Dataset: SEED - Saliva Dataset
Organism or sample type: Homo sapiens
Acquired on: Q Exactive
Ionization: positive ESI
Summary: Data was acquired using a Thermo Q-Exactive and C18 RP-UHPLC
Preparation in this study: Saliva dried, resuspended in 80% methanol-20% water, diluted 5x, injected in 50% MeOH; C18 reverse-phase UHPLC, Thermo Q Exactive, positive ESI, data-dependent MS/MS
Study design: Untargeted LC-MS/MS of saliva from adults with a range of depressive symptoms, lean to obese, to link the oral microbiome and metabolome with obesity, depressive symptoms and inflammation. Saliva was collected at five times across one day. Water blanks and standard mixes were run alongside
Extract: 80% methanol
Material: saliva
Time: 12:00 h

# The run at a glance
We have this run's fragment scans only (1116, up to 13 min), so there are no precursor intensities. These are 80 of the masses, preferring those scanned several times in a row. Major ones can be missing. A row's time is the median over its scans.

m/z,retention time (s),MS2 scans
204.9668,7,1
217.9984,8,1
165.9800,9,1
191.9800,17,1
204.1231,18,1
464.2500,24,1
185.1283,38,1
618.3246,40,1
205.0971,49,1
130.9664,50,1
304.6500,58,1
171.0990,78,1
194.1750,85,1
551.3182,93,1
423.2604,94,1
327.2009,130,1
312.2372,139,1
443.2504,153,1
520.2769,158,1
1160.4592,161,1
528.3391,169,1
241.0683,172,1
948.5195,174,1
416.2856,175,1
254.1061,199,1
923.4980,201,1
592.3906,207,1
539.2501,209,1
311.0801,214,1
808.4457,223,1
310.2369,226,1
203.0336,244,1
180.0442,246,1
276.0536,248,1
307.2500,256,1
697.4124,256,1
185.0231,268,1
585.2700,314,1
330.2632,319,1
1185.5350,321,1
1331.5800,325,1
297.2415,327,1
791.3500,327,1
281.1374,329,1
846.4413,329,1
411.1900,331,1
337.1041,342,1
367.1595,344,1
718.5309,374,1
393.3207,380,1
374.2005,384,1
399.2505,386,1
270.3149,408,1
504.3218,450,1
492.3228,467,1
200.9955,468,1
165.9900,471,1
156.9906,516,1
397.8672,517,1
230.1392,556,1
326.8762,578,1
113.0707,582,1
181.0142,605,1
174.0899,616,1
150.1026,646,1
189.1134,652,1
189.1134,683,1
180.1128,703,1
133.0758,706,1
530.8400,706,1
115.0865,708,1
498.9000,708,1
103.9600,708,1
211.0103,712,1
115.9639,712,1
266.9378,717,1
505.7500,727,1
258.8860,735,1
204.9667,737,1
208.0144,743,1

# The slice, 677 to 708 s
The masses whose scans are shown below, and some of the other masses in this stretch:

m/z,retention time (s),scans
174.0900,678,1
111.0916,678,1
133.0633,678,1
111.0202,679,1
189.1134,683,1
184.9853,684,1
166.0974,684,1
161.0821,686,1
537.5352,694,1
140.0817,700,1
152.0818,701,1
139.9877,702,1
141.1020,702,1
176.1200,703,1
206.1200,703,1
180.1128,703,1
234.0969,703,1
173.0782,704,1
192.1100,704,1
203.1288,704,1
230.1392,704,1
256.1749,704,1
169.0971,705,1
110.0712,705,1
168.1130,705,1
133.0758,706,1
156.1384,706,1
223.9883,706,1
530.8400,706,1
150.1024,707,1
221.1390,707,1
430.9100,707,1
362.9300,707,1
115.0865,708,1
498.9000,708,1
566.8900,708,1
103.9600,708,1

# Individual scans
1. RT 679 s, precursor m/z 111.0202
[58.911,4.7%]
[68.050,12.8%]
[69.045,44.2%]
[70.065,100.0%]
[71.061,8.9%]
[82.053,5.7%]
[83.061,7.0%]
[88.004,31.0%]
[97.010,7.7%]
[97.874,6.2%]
No confident formula. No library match.

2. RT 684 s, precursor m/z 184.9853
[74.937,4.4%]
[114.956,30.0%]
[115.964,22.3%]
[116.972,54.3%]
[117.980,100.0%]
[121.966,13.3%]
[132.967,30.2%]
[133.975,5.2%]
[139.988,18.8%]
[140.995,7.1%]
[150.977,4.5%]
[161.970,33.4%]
Likely inorganic or metal-containing ion.

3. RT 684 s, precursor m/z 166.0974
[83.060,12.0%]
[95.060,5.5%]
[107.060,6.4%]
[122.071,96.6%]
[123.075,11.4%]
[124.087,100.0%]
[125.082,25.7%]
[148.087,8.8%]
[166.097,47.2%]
C8H12N3O+; most likely C8H11N3O as [M+H]+. No structure assigned.
Peak assignments:
  m/z 83.060 C4H7N2+ (loss of C4H5NO)
  m/z 95.060 C5H7N2+ (loss of C3H5NO)
  m/z 107.060 C6H7N2+ (loss of C2H5NO)
  m/z 122.071 C6H8N3+ (loss of C2H4O)
  m/z 124.087 C6H10N3+ (loss of C2H2O)
  m/z 148.087 C8H10N3+ (loss of H2O)
  m/z 166.097 C8H12N3O+ precursor
Ranked candidates for C8H11N3O [M+H]+:
  0.05 N-[(2-methylpyrimidin-4-yl)methyl]acetamide, CC(=O)NCc1ccnc(C)n1
  0.05 CC(=O)Cc1cnc(C)nc1N (in silico)
  0.03 Cc1ncc(CCC=O)c(N)n1 (in silico)
  0.87 not listed

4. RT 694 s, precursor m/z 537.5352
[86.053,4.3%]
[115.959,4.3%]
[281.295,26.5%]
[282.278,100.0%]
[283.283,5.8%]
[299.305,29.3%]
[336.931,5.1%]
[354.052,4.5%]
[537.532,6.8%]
Tentatively N-[2-(hexadecanoylamino)ethyl]hexadecanamide, CCCCCCCCCCCCCCCC(=O)NCCNC(=O)CCCCCCCCCCCCCCC or a related isomer (C34H68N2O2, [M+H]+). Class: Fatty Acyls.
Peak assignments:
  m/z 281.295 C18H37N2+
  m/z 282.278 C18H36NO+
  m/z 299.305 C18H39N2O+
  m/z 537.532 C34H69N2O2+ precursor

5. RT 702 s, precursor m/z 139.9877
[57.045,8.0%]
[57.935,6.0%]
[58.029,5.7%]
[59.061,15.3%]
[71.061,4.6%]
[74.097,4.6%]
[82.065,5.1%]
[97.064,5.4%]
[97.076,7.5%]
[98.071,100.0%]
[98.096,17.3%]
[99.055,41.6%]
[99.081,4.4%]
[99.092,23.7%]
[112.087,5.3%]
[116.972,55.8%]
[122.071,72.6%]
No confident formula. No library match.

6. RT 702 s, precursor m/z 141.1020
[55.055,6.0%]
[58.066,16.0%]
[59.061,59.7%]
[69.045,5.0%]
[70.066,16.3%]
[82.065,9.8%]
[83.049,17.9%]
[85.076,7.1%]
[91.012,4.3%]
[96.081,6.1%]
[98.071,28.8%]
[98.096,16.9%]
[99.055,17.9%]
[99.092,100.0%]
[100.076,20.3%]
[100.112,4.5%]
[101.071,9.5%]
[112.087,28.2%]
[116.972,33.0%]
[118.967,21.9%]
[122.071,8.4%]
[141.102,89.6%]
C7H13N2O+; most likely C7H12N2O as [M+H]+. No structure assigned.
Peak assignments:
  m/z 55.055 C4H7+ (loss of C3H6N2O)
  m/z 58.066 C3H8N+ (loss of C4H5NO)
  m/z 59.061 C2H7N2+ (loss of C5H6O)
  m/z 69.045 C3H5N2+ (loss of C4H8O)
  m/z 70.066 C4H8N+ (loss of C3H5NO)
  m/z 82.065 C5H8N+ (loss of C2H5NO)
  m/z 83.049 C5H7O+ (loss of C2H6N2)
  m/z 85.076 C4H9N2+ (loss of C3H4O)
  m/z 96.081 C6H10N+ (loss of CH3NO)
  m/z 98.096 C6H12N+ (loss of HNCO)
  m/z 99.055 C4H7N2O+ (loss of C3H6)
  m/z 99.092 C5H11N2+ (loss of C2H2O)
  m/z 100.076 C5H10NO+ (loss of C2H3N)
  m/z 101.071 C4H9N2O+ (loss of C3H4)
  m/z 141.102 C7H13N2O+ precursor

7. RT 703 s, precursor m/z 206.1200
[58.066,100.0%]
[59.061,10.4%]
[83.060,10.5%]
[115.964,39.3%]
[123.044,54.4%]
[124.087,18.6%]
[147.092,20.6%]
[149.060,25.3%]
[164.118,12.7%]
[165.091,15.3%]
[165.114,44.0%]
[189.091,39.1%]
Fragments with one fitting formula: 58.066 C3H8N+. No confident formula. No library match.

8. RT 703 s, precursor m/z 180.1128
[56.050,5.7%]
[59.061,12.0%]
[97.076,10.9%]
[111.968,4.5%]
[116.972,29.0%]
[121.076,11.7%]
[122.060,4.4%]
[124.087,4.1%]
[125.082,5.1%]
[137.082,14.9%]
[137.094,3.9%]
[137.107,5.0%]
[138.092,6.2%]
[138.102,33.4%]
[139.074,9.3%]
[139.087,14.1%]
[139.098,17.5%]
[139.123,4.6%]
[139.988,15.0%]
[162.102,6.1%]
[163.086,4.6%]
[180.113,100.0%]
Ion formula probably C9H14N3O+.
Peak assignments:
  m/z 56.050 C3H6N+ (loss of C6H8N2O)
  m/z 59.061 C2H7N2+ (loss of C7H7NO)
  m/z 97.076 C5H9N2+ (loss of C4H5NO)
  m/z 121.076 C7H9N2+ (loss of C2H5NO)
  m/z 122.060 C7H8NO+ (loss of C2H6N2)
  m/z 124.087 C6H10N3+ (loss of C3H4O)
  m/z 137.094 C7H11N3+•
  m/z 137.107 C8H13N2+ (loss of HNCO)
  m/z 138.092 C8H12NO+ (loss of CH2N2)
  m/z 138.102 C7H12N3+ (loss of C2H2O)
  m/z 139.074 C6H9N3O+•
  m/z 139.087 C7H11N2O+ (loss of C2H3N)
  m/z 162.102 C9H12N3+ (loss of H2O)
  m/z 163.086 C9H11N2O+ (loss of NH3)
  m/z 180.113 C9H14N3O+ precursor

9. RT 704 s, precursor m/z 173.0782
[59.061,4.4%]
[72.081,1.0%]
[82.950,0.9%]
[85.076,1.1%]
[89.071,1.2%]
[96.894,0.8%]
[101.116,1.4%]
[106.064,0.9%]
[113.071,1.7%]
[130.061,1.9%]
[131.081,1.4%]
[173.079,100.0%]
Ion formula C6H14NaO4+; adduct and structure open. This ion alone may not settle the call.

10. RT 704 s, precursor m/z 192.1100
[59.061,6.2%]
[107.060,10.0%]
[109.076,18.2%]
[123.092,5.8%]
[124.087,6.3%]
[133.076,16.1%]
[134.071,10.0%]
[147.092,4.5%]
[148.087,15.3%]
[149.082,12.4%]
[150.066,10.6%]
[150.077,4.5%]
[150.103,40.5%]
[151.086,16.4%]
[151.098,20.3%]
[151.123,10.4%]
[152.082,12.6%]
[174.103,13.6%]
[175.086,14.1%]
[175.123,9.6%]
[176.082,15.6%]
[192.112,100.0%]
Fragments with one fitting formula: 123.092 C7H11N2+, 109.076 C6H9N2+, 59.061 C2H7N2+. No confident formula. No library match.

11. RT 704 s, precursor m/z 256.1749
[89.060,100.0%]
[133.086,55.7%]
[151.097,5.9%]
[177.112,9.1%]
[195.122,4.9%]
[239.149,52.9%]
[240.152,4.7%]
Likely pentaethylene glycol, OCCOCCOCCOCCOCCO or a close isomer (C10H22O6, [M+NH4]+). Class: Organooxygen compounds.
Peak assignments:
  m/z 89.060 C4H9O2+
  m/z 133.086 C6H13O3+
  m/z 151.097 C6H15O4+ (loss of C4H11NO2)
  m/z 177.112 C8H17O4+
  m/z 195.122 C8H19O5+ (loss of C2H7NO)
  m/z 239.149 C10H23O6+ (loss of NH3)
Ranked candidates for C10H22O6 [M+NH4]+:
  0.46 pentaethylene glycol, OCCOCCOCCOCCOCCO
  0.54 not listed

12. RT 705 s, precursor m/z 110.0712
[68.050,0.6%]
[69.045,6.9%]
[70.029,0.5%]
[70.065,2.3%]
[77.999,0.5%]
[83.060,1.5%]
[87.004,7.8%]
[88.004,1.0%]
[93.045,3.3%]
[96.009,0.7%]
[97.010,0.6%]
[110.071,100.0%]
Ion formula C5H8N3+; adduct and structure open.
Peak assignments:
  m/z 68.050 C4H6N+ (loss of CH2N2)
  m/z 69.045 C3H5N2+ (loss of C2H3N)
  m/z 70.065 C4H8N+ (loss of CN2)
  m/z 83.060 C4H7N2+ (loss of HCN)
  m/z 93.045 C5H5N2+ (loss of NH3)
  m/z 110.071 C5H8N3+ precursor

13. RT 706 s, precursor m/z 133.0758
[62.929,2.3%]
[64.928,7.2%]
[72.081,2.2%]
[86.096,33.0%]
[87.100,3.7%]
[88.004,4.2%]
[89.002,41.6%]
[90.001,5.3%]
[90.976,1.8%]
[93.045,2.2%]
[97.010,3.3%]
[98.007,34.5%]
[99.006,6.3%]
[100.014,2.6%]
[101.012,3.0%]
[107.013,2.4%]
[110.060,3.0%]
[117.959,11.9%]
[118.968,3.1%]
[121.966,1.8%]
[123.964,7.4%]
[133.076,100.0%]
Ion formula C8H9N2+; adduct and structure open. This ion alone may not settle the call. Some main peaks are unassigned, so the spectrum may be mixed.

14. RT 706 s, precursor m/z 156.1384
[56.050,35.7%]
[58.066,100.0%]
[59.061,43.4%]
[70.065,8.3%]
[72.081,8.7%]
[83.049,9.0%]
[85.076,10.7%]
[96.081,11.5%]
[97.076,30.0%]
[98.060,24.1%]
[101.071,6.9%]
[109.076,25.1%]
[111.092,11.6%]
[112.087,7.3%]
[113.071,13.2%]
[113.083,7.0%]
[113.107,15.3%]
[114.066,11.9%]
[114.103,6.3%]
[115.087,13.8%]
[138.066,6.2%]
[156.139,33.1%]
C9H18NO+; most likely C9H17NO as [M+H]+. No structure assigned.

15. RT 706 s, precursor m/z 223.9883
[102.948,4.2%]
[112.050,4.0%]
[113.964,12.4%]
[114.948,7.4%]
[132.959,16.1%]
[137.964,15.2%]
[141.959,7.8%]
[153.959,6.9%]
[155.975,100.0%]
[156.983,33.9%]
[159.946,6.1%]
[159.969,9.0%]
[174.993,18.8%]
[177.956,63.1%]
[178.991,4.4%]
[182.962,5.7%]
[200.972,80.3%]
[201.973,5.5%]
Likely inorganic or metal-containing ion.

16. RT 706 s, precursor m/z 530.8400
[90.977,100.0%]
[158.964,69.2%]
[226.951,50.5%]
Likely salt cluster ion: C5H9O12Cl2Na7K+.

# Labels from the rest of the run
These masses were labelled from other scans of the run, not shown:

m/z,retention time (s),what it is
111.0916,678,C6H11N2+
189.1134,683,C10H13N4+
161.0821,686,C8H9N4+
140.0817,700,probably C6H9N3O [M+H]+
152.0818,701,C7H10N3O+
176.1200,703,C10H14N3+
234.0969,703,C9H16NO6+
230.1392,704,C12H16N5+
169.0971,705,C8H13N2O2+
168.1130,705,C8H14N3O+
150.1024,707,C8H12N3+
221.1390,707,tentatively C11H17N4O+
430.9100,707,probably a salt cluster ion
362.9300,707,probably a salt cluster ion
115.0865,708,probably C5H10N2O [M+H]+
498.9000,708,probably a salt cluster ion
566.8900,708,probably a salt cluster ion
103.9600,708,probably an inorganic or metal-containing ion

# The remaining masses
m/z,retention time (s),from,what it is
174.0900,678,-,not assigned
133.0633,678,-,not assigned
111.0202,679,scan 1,not assigned
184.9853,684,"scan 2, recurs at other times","probably an inorganic or metal-containing ion (perhaps background, or a peak's tail)"
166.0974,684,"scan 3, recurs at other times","probably C8H11N3O [M+H]+ (perhaps background, or a peak's tail)"
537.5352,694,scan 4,"tentatively N-[2-(hexadecanoylamino)ethyl]hexadecanamide or an isomer, C34H68N2O2 [M+H]+, usually a lab contaminant"
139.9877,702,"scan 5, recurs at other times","not assigned (perhaps background, or a peak's tail)"
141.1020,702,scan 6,probably C7H12N2O [M+H]+
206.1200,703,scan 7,not assigned
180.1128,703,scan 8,tentatively C9H14N3O+
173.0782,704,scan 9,probably C6H14NaO4+
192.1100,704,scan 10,not assigned
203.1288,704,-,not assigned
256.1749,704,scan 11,"likely pentaethylene glycol or an isomer, C10H22O6 [M+NH4]+, usually a lab contaminant"
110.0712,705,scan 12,C5H8N3+
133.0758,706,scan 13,probably C8H9N2+ (the spectrum may be mixed)
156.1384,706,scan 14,probably C9H17NO [M+H]+
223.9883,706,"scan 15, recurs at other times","probably an inorganic or metal-containing ion (perhaps background, or a peak's tail)"
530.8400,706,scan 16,probably a salt cluster ion